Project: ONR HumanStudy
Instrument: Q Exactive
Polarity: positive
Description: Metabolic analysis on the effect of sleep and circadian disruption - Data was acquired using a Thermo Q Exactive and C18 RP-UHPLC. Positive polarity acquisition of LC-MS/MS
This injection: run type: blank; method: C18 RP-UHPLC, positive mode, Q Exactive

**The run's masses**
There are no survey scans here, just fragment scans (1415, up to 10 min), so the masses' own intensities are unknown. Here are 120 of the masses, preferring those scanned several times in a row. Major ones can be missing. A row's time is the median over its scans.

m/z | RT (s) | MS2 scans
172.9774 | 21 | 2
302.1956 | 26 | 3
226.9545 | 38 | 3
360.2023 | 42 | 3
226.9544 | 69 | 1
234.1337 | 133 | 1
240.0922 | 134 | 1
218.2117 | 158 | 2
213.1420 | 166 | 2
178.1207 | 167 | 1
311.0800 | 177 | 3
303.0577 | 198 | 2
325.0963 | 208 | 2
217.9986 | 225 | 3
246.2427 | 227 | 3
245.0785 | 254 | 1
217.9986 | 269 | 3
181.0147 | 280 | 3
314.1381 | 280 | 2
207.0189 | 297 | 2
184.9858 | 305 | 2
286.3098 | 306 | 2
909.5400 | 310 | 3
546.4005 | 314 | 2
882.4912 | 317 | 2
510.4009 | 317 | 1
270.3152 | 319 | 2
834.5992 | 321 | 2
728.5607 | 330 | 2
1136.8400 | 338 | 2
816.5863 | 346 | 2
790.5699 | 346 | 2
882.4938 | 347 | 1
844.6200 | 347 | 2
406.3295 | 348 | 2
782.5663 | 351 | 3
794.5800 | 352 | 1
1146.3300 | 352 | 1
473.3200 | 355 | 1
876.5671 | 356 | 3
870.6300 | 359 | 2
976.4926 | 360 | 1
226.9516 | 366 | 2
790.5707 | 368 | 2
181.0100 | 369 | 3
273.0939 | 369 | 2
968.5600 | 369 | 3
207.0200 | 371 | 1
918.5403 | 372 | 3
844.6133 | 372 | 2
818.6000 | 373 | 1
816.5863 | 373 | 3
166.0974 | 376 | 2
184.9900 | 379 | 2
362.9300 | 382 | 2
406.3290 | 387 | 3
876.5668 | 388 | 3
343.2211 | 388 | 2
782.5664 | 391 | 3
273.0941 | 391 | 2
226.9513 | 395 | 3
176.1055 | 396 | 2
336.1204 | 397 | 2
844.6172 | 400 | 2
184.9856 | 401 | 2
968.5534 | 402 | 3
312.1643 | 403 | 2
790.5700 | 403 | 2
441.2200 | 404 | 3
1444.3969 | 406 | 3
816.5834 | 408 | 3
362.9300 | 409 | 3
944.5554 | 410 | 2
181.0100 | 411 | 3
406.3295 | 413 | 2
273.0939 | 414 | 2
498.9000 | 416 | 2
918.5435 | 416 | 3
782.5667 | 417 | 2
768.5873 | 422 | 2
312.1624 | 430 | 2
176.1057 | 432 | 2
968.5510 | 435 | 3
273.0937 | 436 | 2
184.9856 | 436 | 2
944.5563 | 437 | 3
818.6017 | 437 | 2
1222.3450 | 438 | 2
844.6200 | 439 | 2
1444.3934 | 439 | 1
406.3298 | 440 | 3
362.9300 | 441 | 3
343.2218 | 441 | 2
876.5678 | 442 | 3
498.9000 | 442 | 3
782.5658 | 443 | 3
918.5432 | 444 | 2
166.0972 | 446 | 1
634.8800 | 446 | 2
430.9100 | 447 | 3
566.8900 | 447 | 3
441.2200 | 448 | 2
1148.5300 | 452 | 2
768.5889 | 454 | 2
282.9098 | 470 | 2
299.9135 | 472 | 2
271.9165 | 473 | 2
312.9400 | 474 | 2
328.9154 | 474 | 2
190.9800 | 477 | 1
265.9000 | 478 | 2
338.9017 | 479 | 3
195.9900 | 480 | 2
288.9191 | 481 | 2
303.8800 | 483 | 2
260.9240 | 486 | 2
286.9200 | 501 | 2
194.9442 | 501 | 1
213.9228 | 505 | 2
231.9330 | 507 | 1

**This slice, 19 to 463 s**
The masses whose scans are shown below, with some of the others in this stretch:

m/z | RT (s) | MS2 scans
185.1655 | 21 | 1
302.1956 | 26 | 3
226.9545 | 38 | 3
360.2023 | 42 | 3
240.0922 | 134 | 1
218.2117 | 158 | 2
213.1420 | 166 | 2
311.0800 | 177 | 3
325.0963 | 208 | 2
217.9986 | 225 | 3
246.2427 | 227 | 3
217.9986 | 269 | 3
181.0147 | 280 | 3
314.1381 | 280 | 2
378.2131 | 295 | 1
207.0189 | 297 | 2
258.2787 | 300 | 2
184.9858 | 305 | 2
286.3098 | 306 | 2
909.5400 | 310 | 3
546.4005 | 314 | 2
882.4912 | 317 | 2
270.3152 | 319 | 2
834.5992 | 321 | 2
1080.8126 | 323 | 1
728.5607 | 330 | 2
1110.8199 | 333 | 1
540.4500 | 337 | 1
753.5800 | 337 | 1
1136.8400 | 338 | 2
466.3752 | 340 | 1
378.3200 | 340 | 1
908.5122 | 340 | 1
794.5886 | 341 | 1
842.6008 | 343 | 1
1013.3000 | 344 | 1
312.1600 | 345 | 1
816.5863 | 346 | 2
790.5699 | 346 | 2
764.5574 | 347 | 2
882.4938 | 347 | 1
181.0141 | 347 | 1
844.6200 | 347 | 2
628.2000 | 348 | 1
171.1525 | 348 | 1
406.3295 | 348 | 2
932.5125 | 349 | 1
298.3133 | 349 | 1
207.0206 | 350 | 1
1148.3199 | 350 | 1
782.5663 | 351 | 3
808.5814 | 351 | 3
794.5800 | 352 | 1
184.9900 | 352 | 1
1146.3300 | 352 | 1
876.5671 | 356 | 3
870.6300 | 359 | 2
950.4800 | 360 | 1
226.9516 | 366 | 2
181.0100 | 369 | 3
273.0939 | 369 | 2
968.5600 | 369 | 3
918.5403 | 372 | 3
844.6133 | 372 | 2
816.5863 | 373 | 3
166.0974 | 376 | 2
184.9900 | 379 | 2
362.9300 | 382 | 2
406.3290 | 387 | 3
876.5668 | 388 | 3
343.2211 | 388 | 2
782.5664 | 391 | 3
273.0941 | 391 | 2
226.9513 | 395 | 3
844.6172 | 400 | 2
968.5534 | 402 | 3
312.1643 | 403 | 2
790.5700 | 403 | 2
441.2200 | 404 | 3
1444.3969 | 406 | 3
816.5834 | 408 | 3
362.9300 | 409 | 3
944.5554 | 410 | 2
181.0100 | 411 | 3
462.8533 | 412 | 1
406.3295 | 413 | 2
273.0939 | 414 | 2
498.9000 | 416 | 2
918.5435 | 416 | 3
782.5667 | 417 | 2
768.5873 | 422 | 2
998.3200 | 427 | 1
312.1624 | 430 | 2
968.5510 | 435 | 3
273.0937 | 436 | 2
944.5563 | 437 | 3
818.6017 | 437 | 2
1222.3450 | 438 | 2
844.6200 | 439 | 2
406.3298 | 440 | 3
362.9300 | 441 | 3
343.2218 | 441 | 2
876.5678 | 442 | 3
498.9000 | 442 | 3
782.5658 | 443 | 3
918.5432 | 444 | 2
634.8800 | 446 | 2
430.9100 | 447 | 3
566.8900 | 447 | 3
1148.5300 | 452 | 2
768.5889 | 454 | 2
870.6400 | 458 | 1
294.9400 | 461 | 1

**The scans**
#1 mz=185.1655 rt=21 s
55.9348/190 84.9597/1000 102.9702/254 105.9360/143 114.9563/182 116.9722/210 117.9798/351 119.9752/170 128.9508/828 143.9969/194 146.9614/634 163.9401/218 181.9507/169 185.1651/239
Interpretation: Tentative composition C10H21N2O+. This spectrum alone may not be enough to confirm it. Some main peaks are unassigned, so the spectrum may be mixed.

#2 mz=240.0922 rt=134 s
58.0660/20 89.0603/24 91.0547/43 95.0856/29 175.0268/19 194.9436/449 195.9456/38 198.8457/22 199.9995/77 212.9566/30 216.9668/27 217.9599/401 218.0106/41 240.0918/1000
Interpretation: Tentative composition C10H16NaO5+. The selected precursor is its M+1 isotope peak.

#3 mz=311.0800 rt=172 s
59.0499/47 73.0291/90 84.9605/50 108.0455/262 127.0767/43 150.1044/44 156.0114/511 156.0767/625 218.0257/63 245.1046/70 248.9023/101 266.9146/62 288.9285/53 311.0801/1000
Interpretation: Formula C12H14N4O4S, ion [M+H]+. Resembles Sulfadimethoxine (COc1cc(NS(=O)(=O)c2ccc(N)cc2)nc(OC)n1) but not peak for peak; possibly an isomer.
Assigned peaks: 108.0455: C6H6NO+; 156.0114: C6H6NO2S+; 156.0767: C6H10N3O2+; 245.1046: C12H13N4O2+ (loss of H2O2S); 311.0801: C12H15N4O4S+ precursor

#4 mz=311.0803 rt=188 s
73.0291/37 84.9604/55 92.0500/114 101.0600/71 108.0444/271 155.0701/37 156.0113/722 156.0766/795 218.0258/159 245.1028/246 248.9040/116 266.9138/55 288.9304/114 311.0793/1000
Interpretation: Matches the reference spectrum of Sulfadimethoxine. Formula C12H14N4O4S, ion [M+H]+, structure COc1cc(NS(=O)(=O)c2ccc(N)cc2)nc(OC)n1. Alternative with the same formula: Sulfadoxine (COc1ncnc(NS(=O)(=O)c2ccc(N)cc2)c1OC).
Assigned peaks: 92.0500: C6H6N+; 108.0444: C6H6NO+; 155.0701: C8H11O3+; 156.0113: C6H6NO2S+; 156.0766: C6H10N3O2+; 245.1028: C12H13N4O2+ (loss of H2O2S); 311.0793: C12H15N4O4S+ precursor

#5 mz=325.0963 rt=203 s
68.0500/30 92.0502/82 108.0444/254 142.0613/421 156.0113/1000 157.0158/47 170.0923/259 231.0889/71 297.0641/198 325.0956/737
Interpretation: Ion C13H17N4O4S+, likely [M+H]+ of C13H16N4O4S; structure open. (p = 1.00).
Structure candidates for C13H16N4O4S [M+H]+, most likely first: CCOc1nc(NS(=O)(=O)c2ccc(N)cc2)cc(OC)n1 (in silico) 0.09; CCOc1cc(NS(=O)(=O)c2ccc(N)cc2)nc(OC)n1 (in silico) 0.05; CCOc1cc(OC)nc(NS(=O)(=O)c2ccc(N)cc2)n1 (in silico) 0.03; something else 0.83
Assigned peaks: 92.0502: C6H6N+; 108.0444: C6H6NO+; 142.0613: C5H8N3O2+; 156.0113: C6H6NO2S+; 170.0923: C7H12N3O2+; 297.0641: C11H13N4O4S+ (loss of C2H4); 325.0956: C13H17N4O4S+ precursor

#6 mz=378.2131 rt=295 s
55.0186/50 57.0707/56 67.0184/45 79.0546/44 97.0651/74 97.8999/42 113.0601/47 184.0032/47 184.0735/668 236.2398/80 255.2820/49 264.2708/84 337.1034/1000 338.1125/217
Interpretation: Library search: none. Formula: undetermined.

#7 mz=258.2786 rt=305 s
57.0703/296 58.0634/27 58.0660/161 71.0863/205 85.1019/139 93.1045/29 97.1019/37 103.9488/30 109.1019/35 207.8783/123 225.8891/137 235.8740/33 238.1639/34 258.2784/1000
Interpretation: The ion is C16H36NO+. (p = 1.00).
Structure candidates for C16H35NO [M+H]+, most likely first: hexadecyl(oxido)azanium, CCCCCCCCCCCCCCCC[NH2+][O-] 0.13; something else 0.87
Assigned peaks: 57.0703: C4H9+; 58.0660: C3H8N+; 71.0863: C5H11+; 85.1019: C6H13+; 97.1019: C7H13+; 109.1019: C8H13+; 258.2784: C16H36NO+ precursor

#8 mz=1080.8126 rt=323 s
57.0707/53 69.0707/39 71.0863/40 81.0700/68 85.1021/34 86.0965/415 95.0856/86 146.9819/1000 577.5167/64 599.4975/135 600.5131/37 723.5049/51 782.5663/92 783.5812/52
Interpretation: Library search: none. Formula: undetermined.

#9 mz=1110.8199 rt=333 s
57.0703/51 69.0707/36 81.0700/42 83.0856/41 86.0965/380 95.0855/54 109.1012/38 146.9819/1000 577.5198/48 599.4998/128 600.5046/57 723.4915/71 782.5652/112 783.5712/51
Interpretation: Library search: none. Formula: undetermined.

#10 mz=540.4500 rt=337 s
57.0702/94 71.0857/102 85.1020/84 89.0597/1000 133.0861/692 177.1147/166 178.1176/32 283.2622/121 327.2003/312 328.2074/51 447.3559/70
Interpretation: Tentatively CCCCCCCCCCCCCCOCCOCCOCCOCCOCCOCCOCCO or a related isomer (C28H58O8, [M+NH4]+). (p = 0.59).
Assigned peaks: 57.0702: C4H9+; 71.0857: C5H11+; 85.1020: C6H13+; 283.2622: C18H35O2+; 327.2003: C14H31O8+

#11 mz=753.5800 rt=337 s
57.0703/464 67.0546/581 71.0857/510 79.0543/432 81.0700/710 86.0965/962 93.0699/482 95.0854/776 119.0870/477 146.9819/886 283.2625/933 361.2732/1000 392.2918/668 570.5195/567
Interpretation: Tentative composition C41H83N2NaO6P+. This scan alone may not settle the call. (p = 0.89).
Assigned peaks: 57.0703: C4H9+; 67.0546: C5H7+; 71.0857: C5H11+; 79.0543: C6H7+; 81.0700: C6H9+; 86.0965: C5H12N+; 93.0699: C7H9+; 95.0854: C7H11+; 146.9819: C2H5NaO4P+; 283.2625: C18H35O2+

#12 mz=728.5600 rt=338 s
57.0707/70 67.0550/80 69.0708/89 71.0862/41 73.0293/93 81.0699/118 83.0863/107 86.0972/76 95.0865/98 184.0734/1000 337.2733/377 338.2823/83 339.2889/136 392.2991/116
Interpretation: Tentative composition C41H79NO7P+. (p = 0.84).
Assigned peaks: 57.0707: C4H9+; 67.0550: C5H7+; 69.0708: C5H9+; 71.0862: C5H11+; 73.0293: C3H5O2+; 81.0699: C6H9+; 83.0863: C6H11+; 86.0972: C5H12N+; 95.0865: C7H11+; 184.0734: C5H15NO4P+; 337.2733: C21H37O3+; 339.2889: C21H39O3+

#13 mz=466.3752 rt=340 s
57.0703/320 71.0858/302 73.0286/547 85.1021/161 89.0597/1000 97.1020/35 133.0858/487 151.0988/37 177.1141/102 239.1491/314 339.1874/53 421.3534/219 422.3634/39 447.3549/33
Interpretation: Ion C24H52NO7+, likely [M+NH4]+ of C24H48O7; structure open. (p = 0.90).
Structure candidates for C24H48O7 [M+NH4]+, most likely first: CCCCCCCCCCCCCC(=O)OCCOCCOCCOCCOCCO 0.07; CCCCCCCCCCCCCOCCOCCOCCOCCOCCOC=O (in silico) 0.07; CCCCCCCCCCCCOCCOCCOCCOCCOCCOC(C)=O 0.04; something else 0.82
Assigned peaks: 57.0703: C4H9+; 71.0858: C5H11+; 73.0286: C3H5O2+; 85.1021: C6H13+; 239.1491: C10H23O6+; 421.3534: C23H49O6+ (loss of CH3NO)

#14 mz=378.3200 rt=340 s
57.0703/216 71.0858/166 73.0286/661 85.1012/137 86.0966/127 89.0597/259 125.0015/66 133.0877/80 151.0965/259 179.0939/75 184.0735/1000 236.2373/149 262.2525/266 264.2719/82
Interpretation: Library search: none. Formula: undetermined.

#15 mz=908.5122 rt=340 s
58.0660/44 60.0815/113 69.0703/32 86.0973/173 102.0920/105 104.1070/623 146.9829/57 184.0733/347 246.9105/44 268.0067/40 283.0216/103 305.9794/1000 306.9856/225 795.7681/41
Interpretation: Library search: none. Formula: undetermined.

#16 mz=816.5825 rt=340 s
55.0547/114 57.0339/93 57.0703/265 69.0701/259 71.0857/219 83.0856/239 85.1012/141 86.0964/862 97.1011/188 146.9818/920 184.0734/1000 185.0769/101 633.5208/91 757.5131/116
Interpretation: Tentative composition C48H83NO7P+. This ion alone may not settle the call. (p = 0.51).
Assigned peaks: 55.0547: C4H7+; 57.0339: C3H5O+; 57.0703: C4H9+; 69.0701: C5H9+; 71.0857: C5H11+; 83.0856: C6H11+; 85.1012: C6H13+; 86.0964: C5H12N+; 97.1011: C7H13+; 184.0734: C5H15NO4P+; 757.5131: C45H74O7P+ (loss of C3H9N)

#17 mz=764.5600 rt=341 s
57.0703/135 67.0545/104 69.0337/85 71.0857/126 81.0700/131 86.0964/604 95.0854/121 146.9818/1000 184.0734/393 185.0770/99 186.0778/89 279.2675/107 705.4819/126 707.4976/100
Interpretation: Tentatively the lipid PC O-34:3 (C42H80NO7P, [M+Na]+). (p = 0.85).
Assigned peaks: 57.0703: C4H9+; 67.0545: C5H7+; 69.0337: C4H5O+; 71.0857: C5H11+; 81.0700: C6H9+; 86.0964: C5H12N+; 95.0854: C7H11+; 146.9818: C2H5NaO4P+; 705.4819: C39H71NaO7P+ (loss of C3H9N); 707.4976: C39H73NaO7P+ (loss of C3H7N)

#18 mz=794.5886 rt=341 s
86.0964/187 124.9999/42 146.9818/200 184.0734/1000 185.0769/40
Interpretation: Tentatively the lipid PC O-34:1;O3 (C42H84NO10P, [M+H]+). (p = 0.67).
Assigned peaks: 86.0964: C5H12N+; 124.9999: C2H6O4P+; 184.0734: C5H15NO4P+

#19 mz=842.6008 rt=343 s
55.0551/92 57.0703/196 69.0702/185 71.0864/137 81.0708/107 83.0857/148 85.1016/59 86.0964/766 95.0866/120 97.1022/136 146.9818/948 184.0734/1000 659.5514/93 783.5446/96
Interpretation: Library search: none. Formula: undetermined.

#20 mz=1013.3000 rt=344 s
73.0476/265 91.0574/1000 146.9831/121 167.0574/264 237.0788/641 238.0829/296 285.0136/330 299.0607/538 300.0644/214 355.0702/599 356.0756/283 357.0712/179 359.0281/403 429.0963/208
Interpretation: Reads as siloxane background ion. (p = 0.95)

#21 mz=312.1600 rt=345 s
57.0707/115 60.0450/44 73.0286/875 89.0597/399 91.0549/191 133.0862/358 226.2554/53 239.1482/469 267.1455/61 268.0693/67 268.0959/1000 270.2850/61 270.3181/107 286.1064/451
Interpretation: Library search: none. Formula: undetermined.

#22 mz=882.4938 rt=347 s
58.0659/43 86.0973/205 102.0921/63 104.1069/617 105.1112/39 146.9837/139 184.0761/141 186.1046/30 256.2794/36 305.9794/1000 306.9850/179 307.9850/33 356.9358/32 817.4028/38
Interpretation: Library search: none. Formula: undetermined.

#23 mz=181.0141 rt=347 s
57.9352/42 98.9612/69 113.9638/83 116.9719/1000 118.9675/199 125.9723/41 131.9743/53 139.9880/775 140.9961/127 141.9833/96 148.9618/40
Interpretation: Reads as inorganic or metal-containing ion. (p = 0.80)

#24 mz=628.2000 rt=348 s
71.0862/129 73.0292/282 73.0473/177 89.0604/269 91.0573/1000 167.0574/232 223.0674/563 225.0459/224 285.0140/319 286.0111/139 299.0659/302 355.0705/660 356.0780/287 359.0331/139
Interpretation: Reads as siloxane background ion. (p = 0.95)

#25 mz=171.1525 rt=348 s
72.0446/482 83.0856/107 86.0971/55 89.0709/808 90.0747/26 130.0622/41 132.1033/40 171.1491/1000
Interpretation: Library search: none. Formula: undetermined.

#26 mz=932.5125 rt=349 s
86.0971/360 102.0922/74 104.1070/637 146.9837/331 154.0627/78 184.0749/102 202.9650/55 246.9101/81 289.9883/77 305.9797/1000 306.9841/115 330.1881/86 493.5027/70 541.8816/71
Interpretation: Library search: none. Formula: undetermined.

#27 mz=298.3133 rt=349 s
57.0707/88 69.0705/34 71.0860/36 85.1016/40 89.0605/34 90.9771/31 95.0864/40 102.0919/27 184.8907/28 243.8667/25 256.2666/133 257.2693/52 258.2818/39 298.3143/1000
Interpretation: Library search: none. Formula: undetermined. Neutral losses: C3H6 to 256.2666.

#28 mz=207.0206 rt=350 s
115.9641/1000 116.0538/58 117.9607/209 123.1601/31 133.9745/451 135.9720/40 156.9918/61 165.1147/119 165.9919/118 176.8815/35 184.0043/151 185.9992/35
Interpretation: Reads as inorganic or metal-containing ion. This scan alone may not settle the call. (p = 0.76)

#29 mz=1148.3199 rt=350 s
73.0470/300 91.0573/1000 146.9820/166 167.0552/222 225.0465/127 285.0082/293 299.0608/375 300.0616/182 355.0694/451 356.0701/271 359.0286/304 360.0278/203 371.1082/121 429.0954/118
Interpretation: Reads as siloxane background ion. (p = 0.95)

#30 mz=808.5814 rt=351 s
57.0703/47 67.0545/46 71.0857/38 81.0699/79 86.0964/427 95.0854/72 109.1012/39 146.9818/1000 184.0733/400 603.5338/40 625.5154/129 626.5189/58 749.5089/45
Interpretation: Tentative composition C44H84NNaO8P+. (p = 0.77). Class: Glycerophospholipids.
Assigned peaks: 57.0703: C4H9+; 67.0545: C5H7+; 81.0699: C6H9+; 86.0964: C5H12N+; 95.0854: C7H11+; 146.9818: C2H5NaO4P+; 749.5089: C41H75NaO8P+ (loss of C3H9N)

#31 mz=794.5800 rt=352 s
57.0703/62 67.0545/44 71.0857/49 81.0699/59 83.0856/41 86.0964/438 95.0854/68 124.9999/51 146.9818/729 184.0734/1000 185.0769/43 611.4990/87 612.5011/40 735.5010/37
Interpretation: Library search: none. Formula: undetermined.

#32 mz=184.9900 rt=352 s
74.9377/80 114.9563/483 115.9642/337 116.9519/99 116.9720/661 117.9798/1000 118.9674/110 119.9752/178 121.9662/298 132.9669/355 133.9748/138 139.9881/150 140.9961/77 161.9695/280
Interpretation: Reads as inorganic or metal-containing ion. (p = 0.80)

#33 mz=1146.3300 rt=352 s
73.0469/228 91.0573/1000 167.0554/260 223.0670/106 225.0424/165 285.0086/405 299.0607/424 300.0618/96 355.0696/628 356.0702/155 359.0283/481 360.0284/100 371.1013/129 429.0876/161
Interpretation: Reads as siloxane background ion. (p = 0.95)

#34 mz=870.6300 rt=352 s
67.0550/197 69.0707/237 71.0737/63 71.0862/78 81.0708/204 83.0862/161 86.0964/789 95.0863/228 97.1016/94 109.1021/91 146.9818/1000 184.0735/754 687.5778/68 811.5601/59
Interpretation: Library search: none. Formula: undetermined.

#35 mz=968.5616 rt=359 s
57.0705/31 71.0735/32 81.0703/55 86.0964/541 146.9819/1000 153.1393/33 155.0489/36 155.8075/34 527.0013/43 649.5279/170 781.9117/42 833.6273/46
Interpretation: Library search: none. Formula: undetermined.

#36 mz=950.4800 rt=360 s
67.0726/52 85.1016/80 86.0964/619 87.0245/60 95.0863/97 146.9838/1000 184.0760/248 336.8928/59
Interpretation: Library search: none. Formula: undetermined.

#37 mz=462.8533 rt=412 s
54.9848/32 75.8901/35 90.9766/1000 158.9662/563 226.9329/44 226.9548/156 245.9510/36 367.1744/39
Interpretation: Reads as salt cluster ion (C4H8O10Cl2Na6K+). (p = 0.87)

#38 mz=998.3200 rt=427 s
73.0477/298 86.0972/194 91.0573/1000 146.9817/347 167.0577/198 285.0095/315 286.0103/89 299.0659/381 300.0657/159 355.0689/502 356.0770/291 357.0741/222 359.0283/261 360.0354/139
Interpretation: Reads as siloxane background ion. (p = 0.95)

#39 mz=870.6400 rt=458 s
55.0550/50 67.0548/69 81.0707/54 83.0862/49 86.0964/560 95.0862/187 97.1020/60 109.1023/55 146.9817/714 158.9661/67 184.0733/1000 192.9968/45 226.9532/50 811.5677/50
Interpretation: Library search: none. Formula: undetermined.

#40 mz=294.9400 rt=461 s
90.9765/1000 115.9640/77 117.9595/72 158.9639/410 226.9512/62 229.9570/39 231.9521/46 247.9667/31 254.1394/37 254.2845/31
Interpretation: Reads as salt cluster ion. (p = 0.80)

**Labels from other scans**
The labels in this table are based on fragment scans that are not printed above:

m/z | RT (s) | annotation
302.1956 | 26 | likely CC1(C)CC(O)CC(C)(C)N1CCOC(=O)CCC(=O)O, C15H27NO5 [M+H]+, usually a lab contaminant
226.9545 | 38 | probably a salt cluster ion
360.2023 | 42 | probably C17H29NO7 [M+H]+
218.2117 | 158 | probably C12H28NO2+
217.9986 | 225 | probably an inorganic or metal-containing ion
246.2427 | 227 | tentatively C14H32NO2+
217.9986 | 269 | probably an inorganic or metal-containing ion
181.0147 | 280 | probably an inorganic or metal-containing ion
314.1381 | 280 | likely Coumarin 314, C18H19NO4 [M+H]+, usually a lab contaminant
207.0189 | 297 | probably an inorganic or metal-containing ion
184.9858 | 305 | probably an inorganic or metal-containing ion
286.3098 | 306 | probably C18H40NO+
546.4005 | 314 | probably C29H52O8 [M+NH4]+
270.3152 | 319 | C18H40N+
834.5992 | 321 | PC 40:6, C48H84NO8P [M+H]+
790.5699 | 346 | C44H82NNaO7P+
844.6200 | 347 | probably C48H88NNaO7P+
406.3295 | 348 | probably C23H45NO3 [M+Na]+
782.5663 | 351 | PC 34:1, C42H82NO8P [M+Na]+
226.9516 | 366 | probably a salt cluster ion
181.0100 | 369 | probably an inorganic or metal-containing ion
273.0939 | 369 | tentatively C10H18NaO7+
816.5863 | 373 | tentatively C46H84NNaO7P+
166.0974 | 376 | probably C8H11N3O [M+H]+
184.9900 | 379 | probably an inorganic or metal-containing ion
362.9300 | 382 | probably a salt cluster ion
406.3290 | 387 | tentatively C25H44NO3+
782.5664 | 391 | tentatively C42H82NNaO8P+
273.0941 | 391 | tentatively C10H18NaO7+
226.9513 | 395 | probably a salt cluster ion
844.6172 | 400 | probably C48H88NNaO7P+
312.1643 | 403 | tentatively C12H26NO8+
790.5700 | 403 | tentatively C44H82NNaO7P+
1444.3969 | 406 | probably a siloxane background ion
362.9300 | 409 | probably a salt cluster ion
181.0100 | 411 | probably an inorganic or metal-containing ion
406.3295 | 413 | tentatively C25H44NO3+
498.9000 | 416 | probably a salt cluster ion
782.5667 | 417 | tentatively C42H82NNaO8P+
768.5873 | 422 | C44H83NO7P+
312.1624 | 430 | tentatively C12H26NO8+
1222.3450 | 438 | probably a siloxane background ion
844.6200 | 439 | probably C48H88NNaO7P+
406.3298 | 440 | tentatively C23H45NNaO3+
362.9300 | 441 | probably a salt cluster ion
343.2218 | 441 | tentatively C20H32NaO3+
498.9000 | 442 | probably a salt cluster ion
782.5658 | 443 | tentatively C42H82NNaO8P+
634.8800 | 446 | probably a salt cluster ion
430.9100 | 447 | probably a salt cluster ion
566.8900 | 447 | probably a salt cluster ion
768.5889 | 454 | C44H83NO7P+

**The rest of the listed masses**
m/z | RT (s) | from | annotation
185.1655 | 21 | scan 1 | tentatively C10H21N2O+ (the spectrum may be mixed)
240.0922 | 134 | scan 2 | perhaps an isotope peak of C10H16NaO5+
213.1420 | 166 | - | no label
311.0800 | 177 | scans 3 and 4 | putatively Sulfadimethoxine or an isomer, C12H14N4O4S [M+H]+, often an added standard
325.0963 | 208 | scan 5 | probably C13H16N4O4S [M+H]+
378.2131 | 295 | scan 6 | no label
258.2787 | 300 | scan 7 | C16H36NO+
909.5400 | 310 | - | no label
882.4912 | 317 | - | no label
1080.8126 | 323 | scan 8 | no label
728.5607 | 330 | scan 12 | tentatively C41H79NO7P+
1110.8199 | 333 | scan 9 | no label
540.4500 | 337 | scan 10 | tentatively CCCCCCCCCCCCCCOCCOCCOCCOCCOCCOCCOCCO or an isomer, C28H58O8 [M+NH4]+, usually a lab contaminant
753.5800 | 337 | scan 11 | tentatively C41H83N2NaO6P+
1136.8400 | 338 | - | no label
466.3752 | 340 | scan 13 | probably C24H48O7 [M+NH4]+
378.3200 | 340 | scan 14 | no label
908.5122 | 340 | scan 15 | no label
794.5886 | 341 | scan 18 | tentatively PC O-34:1;O3, C42H84NO10P [M+H]+
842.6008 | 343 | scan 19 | no label
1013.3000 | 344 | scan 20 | probably a siloxane background ion
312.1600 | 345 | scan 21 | no label
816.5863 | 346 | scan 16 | tentatively C48H83NO7P+
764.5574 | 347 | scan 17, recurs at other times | tentatively PC O-34:3, C42H80NO7P [M+Na]+ (perhaps background, or a peak's tail)
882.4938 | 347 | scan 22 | no label
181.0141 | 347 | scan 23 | probably an inorganic or metal-containing ion
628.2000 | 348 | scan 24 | probably a siloxane background ion
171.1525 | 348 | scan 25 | no label
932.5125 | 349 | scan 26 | no label
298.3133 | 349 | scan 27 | no label
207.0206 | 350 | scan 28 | probably an inorganic or metal-containing ion
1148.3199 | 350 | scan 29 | probably a siloxane background ion
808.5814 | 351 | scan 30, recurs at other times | tentatively C44H84NNaO8P+ (perhaps background, or a peak's tail)
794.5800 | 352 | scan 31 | no label
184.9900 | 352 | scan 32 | probably an inorganic or metal-containing ion
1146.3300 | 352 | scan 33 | probably a siloxane background ion
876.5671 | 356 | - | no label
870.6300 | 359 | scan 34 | no label
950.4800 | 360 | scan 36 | no label
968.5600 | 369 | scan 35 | no label
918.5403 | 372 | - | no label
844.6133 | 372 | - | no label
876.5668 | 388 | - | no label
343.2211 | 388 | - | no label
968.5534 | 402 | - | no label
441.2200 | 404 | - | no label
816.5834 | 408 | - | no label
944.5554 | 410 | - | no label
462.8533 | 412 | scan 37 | probably a salt cluster ion
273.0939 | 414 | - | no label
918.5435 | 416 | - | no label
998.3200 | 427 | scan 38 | probably a siloxane background ion
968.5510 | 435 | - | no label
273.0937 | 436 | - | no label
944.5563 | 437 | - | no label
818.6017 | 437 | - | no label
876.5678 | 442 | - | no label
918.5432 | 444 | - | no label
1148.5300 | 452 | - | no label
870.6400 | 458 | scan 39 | no label
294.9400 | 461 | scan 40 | probably a salt cluster ion